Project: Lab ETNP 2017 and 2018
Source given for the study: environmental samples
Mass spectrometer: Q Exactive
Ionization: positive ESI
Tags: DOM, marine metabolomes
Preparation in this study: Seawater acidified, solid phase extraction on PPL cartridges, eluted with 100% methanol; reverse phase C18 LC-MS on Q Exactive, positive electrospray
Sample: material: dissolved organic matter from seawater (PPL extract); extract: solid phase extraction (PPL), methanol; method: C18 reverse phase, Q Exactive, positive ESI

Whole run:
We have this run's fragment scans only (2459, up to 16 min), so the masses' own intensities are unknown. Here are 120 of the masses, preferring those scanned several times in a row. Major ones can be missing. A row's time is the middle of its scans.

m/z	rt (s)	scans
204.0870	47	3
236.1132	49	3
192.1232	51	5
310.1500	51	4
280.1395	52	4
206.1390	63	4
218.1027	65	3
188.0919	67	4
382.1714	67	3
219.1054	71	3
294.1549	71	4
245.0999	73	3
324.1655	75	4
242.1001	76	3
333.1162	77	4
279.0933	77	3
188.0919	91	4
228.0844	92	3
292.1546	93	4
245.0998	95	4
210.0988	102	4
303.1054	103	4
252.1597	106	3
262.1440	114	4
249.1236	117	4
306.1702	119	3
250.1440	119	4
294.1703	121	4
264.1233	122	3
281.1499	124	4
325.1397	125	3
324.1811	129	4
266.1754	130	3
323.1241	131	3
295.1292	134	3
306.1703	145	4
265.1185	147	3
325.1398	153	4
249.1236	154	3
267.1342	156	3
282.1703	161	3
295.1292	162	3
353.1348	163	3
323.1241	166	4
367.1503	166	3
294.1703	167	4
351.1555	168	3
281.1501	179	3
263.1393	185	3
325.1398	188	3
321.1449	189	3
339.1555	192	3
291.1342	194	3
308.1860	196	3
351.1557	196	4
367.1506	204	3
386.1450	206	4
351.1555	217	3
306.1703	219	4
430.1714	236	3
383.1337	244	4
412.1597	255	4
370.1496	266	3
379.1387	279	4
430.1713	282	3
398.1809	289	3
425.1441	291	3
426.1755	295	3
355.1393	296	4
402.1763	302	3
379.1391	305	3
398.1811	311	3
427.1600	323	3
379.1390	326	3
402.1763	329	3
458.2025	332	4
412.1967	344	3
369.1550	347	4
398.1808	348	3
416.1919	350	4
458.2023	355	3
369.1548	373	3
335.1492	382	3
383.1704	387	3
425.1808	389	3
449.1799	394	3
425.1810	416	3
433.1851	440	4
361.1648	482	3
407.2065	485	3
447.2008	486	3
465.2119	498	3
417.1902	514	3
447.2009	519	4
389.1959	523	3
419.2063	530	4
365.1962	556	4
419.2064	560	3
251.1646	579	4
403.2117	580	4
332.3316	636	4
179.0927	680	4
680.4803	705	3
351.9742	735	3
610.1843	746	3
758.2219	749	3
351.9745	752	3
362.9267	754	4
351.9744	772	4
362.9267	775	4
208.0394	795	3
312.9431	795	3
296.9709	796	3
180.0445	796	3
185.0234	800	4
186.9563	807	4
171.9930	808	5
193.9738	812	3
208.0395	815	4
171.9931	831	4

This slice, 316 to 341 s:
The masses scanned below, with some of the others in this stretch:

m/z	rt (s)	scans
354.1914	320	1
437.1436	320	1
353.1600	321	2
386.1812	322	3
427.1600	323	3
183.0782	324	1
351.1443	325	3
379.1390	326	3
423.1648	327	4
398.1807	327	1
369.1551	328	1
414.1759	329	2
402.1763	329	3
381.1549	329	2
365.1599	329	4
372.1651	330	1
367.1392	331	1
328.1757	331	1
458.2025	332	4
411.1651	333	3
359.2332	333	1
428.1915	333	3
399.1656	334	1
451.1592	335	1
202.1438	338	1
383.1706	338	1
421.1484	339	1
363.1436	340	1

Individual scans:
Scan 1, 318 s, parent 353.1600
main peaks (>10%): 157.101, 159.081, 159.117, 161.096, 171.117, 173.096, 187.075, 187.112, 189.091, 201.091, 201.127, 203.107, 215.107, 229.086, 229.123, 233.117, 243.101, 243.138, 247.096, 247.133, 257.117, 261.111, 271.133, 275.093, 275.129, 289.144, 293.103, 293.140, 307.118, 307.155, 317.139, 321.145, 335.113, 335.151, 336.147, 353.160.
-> Ion C18H25O7+, likely [M+H]+ of C18H24O7; structure open.
Fragment ions: 157.101 = C12H13+; 159.081 = C11H11O+; 159.117 = C12H15+; 161.096 = C11H13O+; 171.117 = C13H15+; 187.075 = C12H11O2+; 187.112 = C13H15O+; 189.091 = C12H13O2+; 201.091 = C13H13O2+; 201.127 = C14H17O+; 203.107 = C13H15O2+; 215.107 = C14H15O2+; 229.123 = C15H17O2+; 233.117 = C14H17O3+; 243.101 = C15H15O3+; 243.138 = C16H19O2+; 247.096 = C14H15O4+; 247.133 = C15H19O3+; 257.117 = C16H17O3+; 271.133 = C17H19O3+; 275.093 = C15H15O5+; 275.129 = C16H19O4+; 289.144 = C17H21O4+; 293.103 = C15H17O6+; 307.118 = C16H19O6+; 307.155 = C17H23O5+; 317.139 = C18H21O5+; 353.160 = C18H25O7+ (precursor)

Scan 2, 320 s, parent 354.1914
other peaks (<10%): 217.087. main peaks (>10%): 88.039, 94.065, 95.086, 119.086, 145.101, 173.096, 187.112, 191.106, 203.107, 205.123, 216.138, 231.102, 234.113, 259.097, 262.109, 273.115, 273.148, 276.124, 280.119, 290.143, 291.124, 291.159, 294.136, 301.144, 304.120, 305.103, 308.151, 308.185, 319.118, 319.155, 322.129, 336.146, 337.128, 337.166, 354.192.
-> Ion C18H28NO6+, likely [M+H]+ of C18H27NO6; structure open. Class: Carboxylic acids and derivatives.
Fragment ions: 88.039 = C3H6NO2+; 94.065 = C6H8N+; 95.086 = C7H11+; 119.086 = C9H11+; 145.101 = C11H13+; 187.112 = C13H15O+; 191.106 = C12H15O2+; 203.107 = C13H15O2+; 205.123 = C13H17O2+; 216.138 = C14H18NO+; 234.113 = C13H16NO3+; 259.097 = C15H15O4+; 276.124 = C15H18NO4+; 280.119 = C14H18NO5+; 291.124 = C16H19O5+; 291.159 = C17H23O4+; 301.144 = C18H21O4+; 308.151 = C16H22NO5+; 308.185 = C17H26NO4+; 319.155 = C18H23O5+; 337.166 = C18H25O6+; 354.192 = C18H28NO6+ (precursor)

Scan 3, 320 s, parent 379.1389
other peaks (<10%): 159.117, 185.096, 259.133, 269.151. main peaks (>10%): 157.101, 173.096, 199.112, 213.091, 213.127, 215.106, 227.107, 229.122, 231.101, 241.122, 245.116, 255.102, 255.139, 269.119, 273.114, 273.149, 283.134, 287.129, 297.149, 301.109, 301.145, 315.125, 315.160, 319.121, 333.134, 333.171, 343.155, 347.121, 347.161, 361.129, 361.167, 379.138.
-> Ion formula C19H23O8+; adduct and structure open.
Fragment ions: 157.101 = C12H13+; 159.117 = C12H15+; 185.096 = C13H13O+; 199.112 = C14H15O+; 213.091 = C14H13O2+; 213.127 = C15H17O+; 215.106 = C14H15O2+; 227.107 = C15H15O2+; 229.122 = C15H17O2+; 231.101 = C14H15O3+; 241.122 = C16H17O2+; 255.102 = C16H15O3+; 255.139 = C17H19O2+; 259.133 = C16H19O3+; 273.149 = C17H21O3+; 283.134 = C18H19O3+; 301.145 = C18H21O4+; 333.134 = C18H21O6+; 361.129 = C19H21O7+; 379.138 = C19H23O8+ (precursor)

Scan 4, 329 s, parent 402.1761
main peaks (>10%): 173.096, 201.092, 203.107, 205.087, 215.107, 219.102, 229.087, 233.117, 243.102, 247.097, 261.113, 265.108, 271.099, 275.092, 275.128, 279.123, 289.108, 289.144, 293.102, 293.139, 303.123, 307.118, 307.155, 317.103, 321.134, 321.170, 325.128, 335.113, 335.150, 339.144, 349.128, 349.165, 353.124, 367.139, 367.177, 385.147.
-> Ion C18H28NO9+, likely [M+NH4]+ of C18H24O9; structure open.
Fragment ions: 201.092 = C13H13O2+; 203.107 = C13H15O2+; 205.087 = C12H13O3+; 215.107 = C14H15O2+; 219.102 = C13H15O3+; 233.117 = C14H17O3+; 243.102 = C15H15O3+; 261.113 = C15H17O4+; 265.108 = C14H17O5+; 275.092 = C15H15O5+; 275.128 = C16H19O4+; 279.123 = C15H19O5+; 289.108 = C16H17O5+; 289.144 = C17H21O4+; 293.102 = C15H17O6+; 293.139 = C16H21O5+; 303.123 = C17H19O5+; 307.118 = C16H19O6+; 307.155 = C17H23O5+; 317.103 = C17H17O6+; 321.134 = C17H21O6+; 325.128 = C16H21O7+; 335.113 = C17H19O7+; 339.144 = C17H23O7+; 349.128 = C18H21O7+; 353.124 = C17H21O8+; 367.139 = C18H23O8+

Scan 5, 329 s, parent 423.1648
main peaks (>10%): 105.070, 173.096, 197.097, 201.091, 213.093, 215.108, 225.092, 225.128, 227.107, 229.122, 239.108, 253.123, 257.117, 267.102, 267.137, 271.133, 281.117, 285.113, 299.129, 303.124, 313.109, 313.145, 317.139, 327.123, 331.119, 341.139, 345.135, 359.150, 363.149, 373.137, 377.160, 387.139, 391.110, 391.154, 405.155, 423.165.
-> Ion C21H27O9+, likely [M+H]+ of C21H26O9; structure open.
Fragment ions: 105.070 = C8H9+; 197.097 = C14H13O+; 201.091 = C13H13O2+; 215.108 = C14H15O2+; 225.128 = C16H17O+; 227.107 = C15H15O2+; 229.122 = C15H17O2+; 239.108 = C16H15O2+; 253.123 = C17H17O2+; 257.117 = C16H17O3+; 271.133 = C17H19O3+; 281.117 = C18H17O3+; 285.113 = C17H17O4+; 299.129 = C18H19O4+; 303.124 = C17H19O5+; 313.145 = C19H21O4+; 317.139 = C18H21O5+; 327.123 = C19H19O5+; 341.139 = C20H21O5+; 345.135 = C19H21O6+; 359.150 = C20H23O6+; 377.160 = C20H25O7+; 405.155 = C21H25O8+; 423.165 = C21H27O9+ (precursor)

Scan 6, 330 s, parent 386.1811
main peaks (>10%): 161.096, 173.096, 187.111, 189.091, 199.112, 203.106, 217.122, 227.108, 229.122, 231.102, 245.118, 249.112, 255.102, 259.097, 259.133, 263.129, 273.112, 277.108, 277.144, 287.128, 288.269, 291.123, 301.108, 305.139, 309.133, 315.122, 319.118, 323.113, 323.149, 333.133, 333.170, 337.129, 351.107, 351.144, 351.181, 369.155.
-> Ion C18H28NO8+, likely [M+NH4]+ of C18H24O8; structure open.
Fragment ions: 161.096 = C11H13O+; 187.111 = C13H15O+; 189.091 = C12H13O2+; 199.112 = C14H15O+; 203.106 = C13H15O2+; 217.122 = C14H17O2+; 229.122 = C15H17O2+; 245.118 = C15H17O3+; 249.112 = C14H17O4+; 255.102 = C16H15O3+; 259.097 = C15H15O4+; 259.133 = C16H19O3+; 263.129 = C15H19O4+; 273.112 = C16H17O4+; 277.108 = C15H17O5+; 277.144 = C16H21O4+; 287.128 = C17H19O4+; 291.123 = C16H19O5+; 301.108 = C17H17O5+; 305.139 = C17H21O5+; 309.133 = C16H21O6+; 315.122 = C18H19O5+; 319.118 = C17H19O6+; 323.113 = C16H19O7+; 323.149 = C17H23O6+; 333.133 = C18H21O6+; 337.129 = C17H21O7+; 351.144 = C18H23O7+; 369.155 = C18H25O8+

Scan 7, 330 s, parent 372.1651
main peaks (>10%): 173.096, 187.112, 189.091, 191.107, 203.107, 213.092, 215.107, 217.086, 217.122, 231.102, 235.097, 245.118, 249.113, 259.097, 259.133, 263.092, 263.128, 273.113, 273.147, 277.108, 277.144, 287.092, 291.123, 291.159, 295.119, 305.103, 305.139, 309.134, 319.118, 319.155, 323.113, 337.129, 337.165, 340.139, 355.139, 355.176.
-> Ion C17H26NO8+, likely [M+NH4]+ of C17H22O8; structure open.
Fragment ions: 187.112 = C13H15O+; 189.091 = C12H13O2+; 191.107 = C12H15O2+; 203.107 = C13H15O2+; 213.092 = C14H13O2+; 215.107 = C14H15O2+; 217.122 = C14H17O2+; 231.102 = C14H15O3+; 235.097 = C13H15O4+; 245.118 = C15H17O3+; 249.113 = C14H17O4+; 259.097 = C15H15O4+; 259.133 = C16H19O3+; 263.092 = C14H15O5+; 263.128 = C15H19O4+; 273.113 = C16H17O4+; 277.108 = C15H17O5+; 277.144 = C16H21O4+; 287.092 = C16H15O5+; 291.123 = C16H19O5+; 295.119 = C15H19O6+; 305.103 = C16H17O6+; 309.134 = C16H21O6+; 319.118 = C17H19O6+; 323.113 = C16H19O7+; 337.129 = C17H21O7+; 340.139 = C16H22NO7+; 355.139 = C17H23O8+

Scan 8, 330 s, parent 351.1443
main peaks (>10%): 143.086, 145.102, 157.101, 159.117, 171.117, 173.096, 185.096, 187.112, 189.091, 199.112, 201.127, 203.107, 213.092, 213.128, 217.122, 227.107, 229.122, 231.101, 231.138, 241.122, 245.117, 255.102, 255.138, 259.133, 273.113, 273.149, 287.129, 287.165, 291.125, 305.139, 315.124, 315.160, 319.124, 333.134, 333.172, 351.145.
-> Ion formula C18H23O7+; adduct and structure open.
Fragment ions: 143.086 = C11H11+; 145.102 = C11H13+; 157.101 = C12H13+; 159.117 = C12H15+; 171.117 = C13H15+; 185.096 = C13H13O+; 187.112 = C13H15O+; 189.091 = C12H13O2+; 199.112 = C14H15O+; 201.127 = C14H17O+; 203.107 = C13H15O2+; 213.092 = C14H13O2+; 213.128 = C15H17O+; 217.122 = C14H17O2+; 227.107 = C15H15O2+; 229.122 = C15H17O2+; 231.101 = C14H15O3+; 231.138 = C15H19O2+; 241.122 = C16H17O2+; 245.117 = C15H17O3+; 255.102 = C16H15O3+; 255.138 = C17H19O2+; 259.133 = C16H19O3+; 273.113 = C16H17O4+; 273.149 = C17H21O3+; 287.129 = C17H19O4+; 305.139 = C17H21O5+; 315.124 = C18H19O5+; 333.134 = C18H21O6+; 351.145 = C18H23O7+ (precursor)

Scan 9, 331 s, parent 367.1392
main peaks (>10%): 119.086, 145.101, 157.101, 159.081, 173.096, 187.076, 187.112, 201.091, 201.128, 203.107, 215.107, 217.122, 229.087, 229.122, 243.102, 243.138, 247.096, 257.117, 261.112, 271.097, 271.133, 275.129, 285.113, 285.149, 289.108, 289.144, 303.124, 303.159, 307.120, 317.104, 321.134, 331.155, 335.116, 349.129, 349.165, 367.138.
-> Ion formula C18H23O8+; adduct and structure open.
Fragment ions: 119.086 = C9H11+; 145.101 = C11H13+; 157.101 = C12H13+; 159.081 = C11H11O+; 187.076 = C12H11O2+; 187.112 = C13H15O+; 201.091 = C13H13O2+; 201.128 = C14H17O+; 203.107 = C13H15O2+; 215.107 = C14H15O2+; 217.122 = C14H17O2+; 229.087 = C14H13O3+; 229.122 = C15H17O2+; 243.102 = C15H15O3+; 243.138 = C16H19O2+; 247.096 = C14H15O4+; 257.117 = C16H17O3+; 261.112 = C15H17O4+; 271.097 = C16H15O4+; 271.133 = C17H19O3+; 275.129 = C16H19O4+; 285.113 = C17H17O4+; 289.108 = C16H17O5+; 289.144 = C17H21O4+; 303.124 = C17H19O5+; 321.134 = C17H21O6+; 349.129 = C18H21O7+; 367.138 = C18H23O8+ (precursor)

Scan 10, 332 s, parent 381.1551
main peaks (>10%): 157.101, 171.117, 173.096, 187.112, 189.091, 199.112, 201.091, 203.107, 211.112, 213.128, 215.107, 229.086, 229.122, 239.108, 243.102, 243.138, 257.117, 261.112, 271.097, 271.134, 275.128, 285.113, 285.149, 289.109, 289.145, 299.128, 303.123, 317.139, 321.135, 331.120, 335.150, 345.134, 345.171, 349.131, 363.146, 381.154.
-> Ion formula C19H25O8+; adduct and structure open.
Fragment ions: 157.101 = C12H13+; 171.117 = C13H15+; 187.112 = C13H15O+; 189.091 = C12H13O2+; 199.112 = C14H15O+; 201.091 = C13H13O2+; 203.107 = C13H15O2+; 211.112 = C15H15O+; 213.128 = C15H17O+; 215.107 = C14H15O2+; 229.086 = C14H13O3+; 229.122 = C15H17O2+; 243.102 = C15H15O3+; 243.138 = C16H19O2+; 257.117 = C16H17O3+; 261.112 = C15H17O4+; 271.097 = C16H15O4+; 271.134 = C17H19O3+; 275.128 = C16H19O4+; 285.113 = C17H17O4+; 285.149 = C18H21O3+; 289.145 = C17H21O4+; 299.128 = C18H19O4+; 303.123 = C17H19O5+; 317.139 = C18H21O5+; 321.135 = C17H21O6+; 335.150 = C18H23O6+; 345.134 = C19H21O6+; 363.146 = C19H23O7+; 381.154 = C19H25O8+ (precursor)

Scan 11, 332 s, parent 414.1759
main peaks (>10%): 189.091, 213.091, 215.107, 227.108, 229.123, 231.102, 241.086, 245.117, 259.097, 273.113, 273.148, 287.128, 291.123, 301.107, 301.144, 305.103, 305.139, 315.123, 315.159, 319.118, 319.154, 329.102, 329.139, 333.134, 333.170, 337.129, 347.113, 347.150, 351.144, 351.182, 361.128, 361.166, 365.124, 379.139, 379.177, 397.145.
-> Ion formula C19H28NO9+; adduct and structure open.
Fragment ions: 189.091 = C12H13O2+; 213.091 = C14H13O2+; 215.107 = C14H15O2+; 229.123 = C15H17O2+; 231.102 = C14H15O3+; 245.117 = C15H17O3+; 273.113 = C16H17O4+; 273.148 = C17H21O3+; 287.128 = C17H19O4+; 291.123 = C16H19O5+; 301.107 = C17H17O5+; 301.144 = C18H21O4+; 305.103 = C16H17O6+; 305.139 = C17H21O5+; 315.123 = C18H19O5+; 319.118 = C17H19O6+; 319.154 = C18H23O5+; 329.102 = C18H17O6+; 333.134 = C18H21O6+; 337.129 = C17H21O7+; 347.113 = C18H19O7+; 351.144 = C18H23O7+; 361.128 = C19H21O7+; 365.124 = C18H21O8+; 379.139 = C19H23O8+

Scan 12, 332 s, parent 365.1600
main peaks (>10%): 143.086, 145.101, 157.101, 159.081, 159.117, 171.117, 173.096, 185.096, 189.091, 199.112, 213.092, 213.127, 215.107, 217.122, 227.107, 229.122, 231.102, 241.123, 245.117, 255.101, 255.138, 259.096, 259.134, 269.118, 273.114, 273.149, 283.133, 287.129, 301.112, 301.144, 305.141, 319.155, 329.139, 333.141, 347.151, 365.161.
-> Ion formula C19H25O7+; adduct and structure open.
Fragment ions: 143.086 = C11H11+; 145.101 = C11H13+; 157.101 = C12H13+; 159.081 = C11H11O+; 159.117 = C12H15+; 171.117 = C13H15+; 185.096 = C13H13O+; 189.091 = C12H13O2+; 199.112 = C14H15O+; 213.092 = C14H13O2+; 213.127 = C15H17O+; 215.107 = C14H15O2+; 217.122 = C14H17O2+; 227.107 = C15H15O2+; 229.122 = C15H17O2+; 231.102 = C14H15O3+; 241.123 = C16H17O2+; 245.117 = C15H17O3+; 255.101 = C16H15O3+; 255.138 = C17H19O2+; 259.096 = C15H15O4+; 259.134 = C16H19O3+; 269.118 = C17H17O3+; 273.149 = C17H21O3+; 283.133 = C18H19O3+; 287.129 = C17H19O4+; 301.144 = C18H21O4+; 319.155 = C18H23O5+; 329.139 = C19H21O5+; 347.151 = C19H23O6+; 365.161 = C19H25O7+ (precursor)

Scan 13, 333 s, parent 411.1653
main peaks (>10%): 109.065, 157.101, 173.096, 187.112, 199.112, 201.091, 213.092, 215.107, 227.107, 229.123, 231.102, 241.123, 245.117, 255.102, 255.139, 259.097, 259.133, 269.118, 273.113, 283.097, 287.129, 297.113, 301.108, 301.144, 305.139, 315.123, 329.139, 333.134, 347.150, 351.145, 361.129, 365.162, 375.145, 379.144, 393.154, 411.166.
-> Ion formula C20H27O9+; adduct and structure open.
Fragment ions: 109.065 = C7H9O+; 157.101 = C12H13+; 187.112 = C13H15O+; 199.112 = C14H15O+; 201.091 = C13H13O2+; 213.092 = C14H13O2+; 215.107 = C14H15O2+; 227.107 = C15H15O2+; 229.123 = C15H17O2+; 231.102 = C14H15O3+; 241.123 = C16H17O2+; 245.117 = C15H17O3+; 255.139 = C17H19O2+; 259.097 = C15H15O4+; 259.133 = C16H19O3+; 269.118 = C17H17O3+; 273.113 = C16H17O4+; 283.097 = C17H15O4+; 287.129 = C17H19O4+; 297.113 = C18H17O4+; 301.108 = C17H17O5+; 301.144 = C18H21O4+; 305.139 = C17H21O5+; 315.123 = C18H19O5+; 329.139 = C19H21O5+; 333.134 = C18H21O6+; 347.150 = C19H23O6+; 351.145 = C18H23O7+; 361.129 = C19H21O7+; 375.145 = C20H23O7+; 393.154 = C20H25O8+; 411.166 = C20H27O9+ (precursor)

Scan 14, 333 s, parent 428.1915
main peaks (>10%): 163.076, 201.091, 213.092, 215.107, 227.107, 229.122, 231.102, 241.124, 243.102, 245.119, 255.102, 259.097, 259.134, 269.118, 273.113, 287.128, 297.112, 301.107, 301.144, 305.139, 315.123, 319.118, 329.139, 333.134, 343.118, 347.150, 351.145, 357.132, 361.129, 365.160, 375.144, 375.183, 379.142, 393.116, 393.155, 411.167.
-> Ion C20H30NO9+, likely [M+NH4]+ of C20H26O9; structure open.
Fragment ions: 163.076 = C10H11O2+; 201.091 = C13H13O2+; 213.092 = C14H13O2+; 215.107 = C14H15O2+; 227.107 = C15H15O2+; 229.122 = C15H17O2+; 231.102 = C14H15O3+; 259.134 = C16H19O3+; 269.118 = C17H17O3+; 287.128 = C17H19O4+; 297.112 = C18H17O4+; 301.107 = C17H17O5+; 301.144 = C18H21O4+; 305.139 = C17H21O5+; 315.123 = C18H19O5+; 319.118 = C17H19O6+; 329.139 = C19H21O5+; 333.134 = C18H21O6+; 343.118 = C19H19O6+; 347.150 = C19H23O6+; 351.145 = C18H23O7+; 361.129 = C19H21O7+; 365.160 = C19H25O7+; 375.144 = C20H23O7+; 393.155 = C20H25O8+

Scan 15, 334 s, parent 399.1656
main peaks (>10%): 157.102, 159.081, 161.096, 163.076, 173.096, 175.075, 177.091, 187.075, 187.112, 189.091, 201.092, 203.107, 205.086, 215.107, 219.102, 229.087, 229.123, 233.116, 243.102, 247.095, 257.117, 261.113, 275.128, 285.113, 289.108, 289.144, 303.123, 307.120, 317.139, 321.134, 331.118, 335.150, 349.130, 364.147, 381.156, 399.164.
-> Ion formula C19H27O9+; adduct and structure open.
Fragment ions: 157.102 = C12H13+; 159.081 = C11H11O+; 161.096 = C11H13O+; 163.076 = C10H11O2+; 175.075 = C11H11O2+; 177.091 = C11H13O2+; 187.075 = C12H11O2+; 187.112 = C13H15O+; 189.091 = C12H13O2+; 201.092 = C13H13O2+; 203.107 = C13H15O2+; 205.086 = C12H13O3+; 215.107 = C14H15O2+; 219.102 = C13H15O3+; 229.123 = C15H17O2+; 257.117 = C16H17O3+; 261.113 = C15H17O4+; 275.128 = C16H19O4+; 285.113 = C17H17O4+; 289.108 = C16H17O5+; 289.144 = C17H21O4+; 303.123 = C17H19O5+; 317.139 = C18H21O5+; 321.134 = C17H21O6+; 331.118 = C18H19O6+; 335.150 = C18H23O6+; 349.130 = C18H21O7+; 381.156 = C19H25O8+; 399.164 = C19H27O9+ (precursor)

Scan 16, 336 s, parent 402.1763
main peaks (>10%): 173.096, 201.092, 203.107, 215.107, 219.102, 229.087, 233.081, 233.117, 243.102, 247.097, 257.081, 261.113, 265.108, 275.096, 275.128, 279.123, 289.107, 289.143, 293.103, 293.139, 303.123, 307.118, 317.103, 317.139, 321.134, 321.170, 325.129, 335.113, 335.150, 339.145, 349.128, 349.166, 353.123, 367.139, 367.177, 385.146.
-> Ion C18H28NO9+, likely [M+NH4]+ of C18H24O9; structure open.
Fragment ions: 201.092 = C13H13O2+; 203.107 = C13H15O2+; 215.107 = C14H15O2+; 219.102 = C13H15O3+; 233.117 = C14H17O3+; 243.102 = C15H15O3+; 257.081 = C15H13O4+; 261.113 = C15H17O4+; 265.108 = C14H17O5+; 275.128 = C16H19O4+; 279.123 = C15H19O5+; 289.107 = C16H17O5+; 289.143 = C17H21O4+; 293.103 = C15H17O6+; 293.139 = C16H21O5+; 303.123 = C17H19O5+; 307.118 = C16H19O6+; 317.103 = C17H17O6+; 321.134 = C17H21O6+; 325.129 = C16H21O7+; 335.113 = C17H19O7+; 339.145 = C17H23O7+; 349.128 = C18H21O7+; 353.123 = C17H21O8+; 367.139 = C18H23O8+

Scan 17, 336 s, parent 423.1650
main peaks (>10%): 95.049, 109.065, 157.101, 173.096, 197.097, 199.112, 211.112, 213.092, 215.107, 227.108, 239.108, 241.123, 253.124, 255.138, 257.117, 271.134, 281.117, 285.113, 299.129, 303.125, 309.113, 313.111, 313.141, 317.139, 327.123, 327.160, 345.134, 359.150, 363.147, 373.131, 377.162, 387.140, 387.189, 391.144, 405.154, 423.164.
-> Ion formula C21H27O9+; adduct and structure open.
Fragment ions: 95.049 = C6H7O+; 109.065 = C7H9O+; 157.101 = C12H13+; 197.097 = C14H13O+; 199.112 = C14H15O+; 211.112 = C15H15O+; 213.092 = C14H13O2+; 215.107 = C14H15O2+; 227.108 = C15H15O2+; 239.108 = C16H15O2+; 241.123 = C16H17O2+; 253.124 = C17H17O2+; 255.138 = C17H19O2+; 257.117 = C16H17O3+; 271.134 = C17H19O3+; 281.117 = C18H17O3+; 285.113 = C17H17O4+; 299.129 = C18H19O4+; 309.113 = C19H17O4+; 317.139 = C18H21O5+; 327.123 = C19H19O5+; 327.160 = C20H23O4+; 345.134 = C19H21O6+; 359.150 = C20H23O6+; 405.154 = C21H25O8+; 423.164 = C21H27O9+ (precursor)

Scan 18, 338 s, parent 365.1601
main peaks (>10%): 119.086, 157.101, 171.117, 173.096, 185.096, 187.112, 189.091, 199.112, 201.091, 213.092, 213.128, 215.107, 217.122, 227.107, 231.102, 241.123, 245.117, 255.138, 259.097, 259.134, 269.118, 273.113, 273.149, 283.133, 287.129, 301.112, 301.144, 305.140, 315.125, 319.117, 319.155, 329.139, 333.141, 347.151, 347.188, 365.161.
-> Ion formula C19H25O7+; adduct and structure open.
Fragment ions: 119.086 = C9H11+; 157.101 = C12H13+; 171.117 = C13H15+; 185.096 = C13H13O+; 187.112 = C13H15O+; 189.091 = C12H13O2+; 199.112 = C14H15O+; 201.091 = C13H13O2+; 213.092 = C14H13O2+; 213.128 = C15H17O+; 215.107 = C14H15O2+; 217.122 = C14H17O2+; 227.107 = C15H15O2+; 231.102 = C14H15O3+; 241.123 = C16H17O2+; 245.117 = C15H17O3+; 255.138 = C17H19O2+; 259.097 = C15H15O4+; 259.134 = C16H19O3+; 269.118 = C17H17O3+; 273.113 = C16H17O4+; 273.149 = C17H21O3+; 283.133 = C18H19O3+; 287.129 = C17H19O4+; 301.144 = C18H21O4+; 319.117 = C17H19O6+; 319.155 = C18H23O5+; 329.139 = C19H21O5+; 347.151 = C19H23O6+; 365.161 = C19H25O7+ (precursor)

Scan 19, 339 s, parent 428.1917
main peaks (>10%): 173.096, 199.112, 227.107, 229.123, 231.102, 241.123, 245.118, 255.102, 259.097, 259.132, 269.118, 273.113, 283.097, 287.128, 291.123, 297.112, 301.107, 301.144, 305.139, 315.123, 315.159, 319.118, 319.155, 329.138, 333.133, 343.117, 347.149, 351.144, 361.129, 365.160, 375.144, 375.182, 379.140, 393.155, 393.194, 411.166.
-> Ion C20H30NO9+, likely [M+NH4]+ of C20H26O9; structure open.
Fragment ions: 199.112 = C14H15O+; 227.107 = C15H15O2+; 229.123 = C15H17O2+; 231.102 = C14H15O3+; 245.118 = C15H17O3+; 259.132 = C16H19O3+; 269.118 = C17H17O3+; 283.097 = C17H15O4+; 287.128 = C17H19O4+; 291.123 = C16H19O5+; 297.112 = C18H17O4+; 301.107 = C17H17O5+; 301.144 = C18H21O4+; 305.139 = C17H21O5+; 315.123 = C18H19O5+; 315.159 = C19H23O4+; 319.118 = C17H19O6+; 319.155 = C18H23O5+; 329.138 = C19H21O5+; 333.133 = C18H21O6+; 343.117 = C19H19O6+; 347.149 = C19H23O6+; 351.144 = C18H23O7+; 361.129 = C19H21O7+; 365.160 = C19H25O7+; 375.144 = C20H23O7+; 379.140 = C19H23O8+; 393.155 = C20H25O8+; 411.166 = C20H27O9+

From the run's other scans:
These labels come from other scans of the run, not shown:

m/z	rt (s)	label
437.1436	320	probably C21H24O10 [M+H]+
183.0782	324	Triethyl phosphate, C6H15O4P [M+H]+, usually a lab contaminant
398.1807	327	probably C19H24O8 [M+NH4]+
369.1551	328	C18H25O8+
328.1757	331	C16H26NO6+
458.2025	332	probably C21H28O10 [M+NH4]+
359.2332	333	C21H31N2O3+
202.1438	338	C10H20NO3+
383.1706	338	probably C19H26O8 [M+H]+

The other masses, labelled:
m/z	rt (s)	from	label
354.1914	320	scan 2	probably C18H27NO6 [M+H]+
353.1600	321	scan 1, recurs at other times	probably C18H24O7 [M+H]+ (perhaps background, or a peak's tail)
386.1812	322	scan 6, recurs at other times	probably C18H24O8 [M+NH4]+ (perhaps background, or a peak's tail)
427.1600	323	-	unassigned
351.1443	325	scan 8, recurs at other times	C18H23O7+ (perhaps background, or a peak's tail)
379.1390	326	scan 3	C19H23O8+
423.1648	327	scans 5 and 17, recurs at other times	probably C21H26O9 [M+H]+ (perhaps background, or a peak's tail)
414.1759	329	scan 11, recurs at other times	C19H28NO9+ (perhaps background, or a peak's tail)
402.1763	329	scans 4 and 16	probably C18H24O9 [M+NH4]+
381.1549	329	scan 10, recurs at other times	C19H25O8+ (perhaps background, or a peak's tail)
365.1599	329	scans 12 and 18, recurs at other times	C19H25O7+ (perhaps background, or a peak's tail)
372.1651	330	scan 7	probably C17H22O8 [M+NH4]+
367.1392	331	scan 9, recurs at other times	C18H23O8+ (perhaps background, or a peak's tail)
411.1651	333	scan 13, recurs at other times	C20H27O9+ (perhaps background, or a peak's tail)
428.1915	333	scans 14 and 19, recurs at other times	probably C20H26O9 [M+NH4]+ (perhaps background, or a peak's tail)
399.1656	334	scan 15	C19H27O9+
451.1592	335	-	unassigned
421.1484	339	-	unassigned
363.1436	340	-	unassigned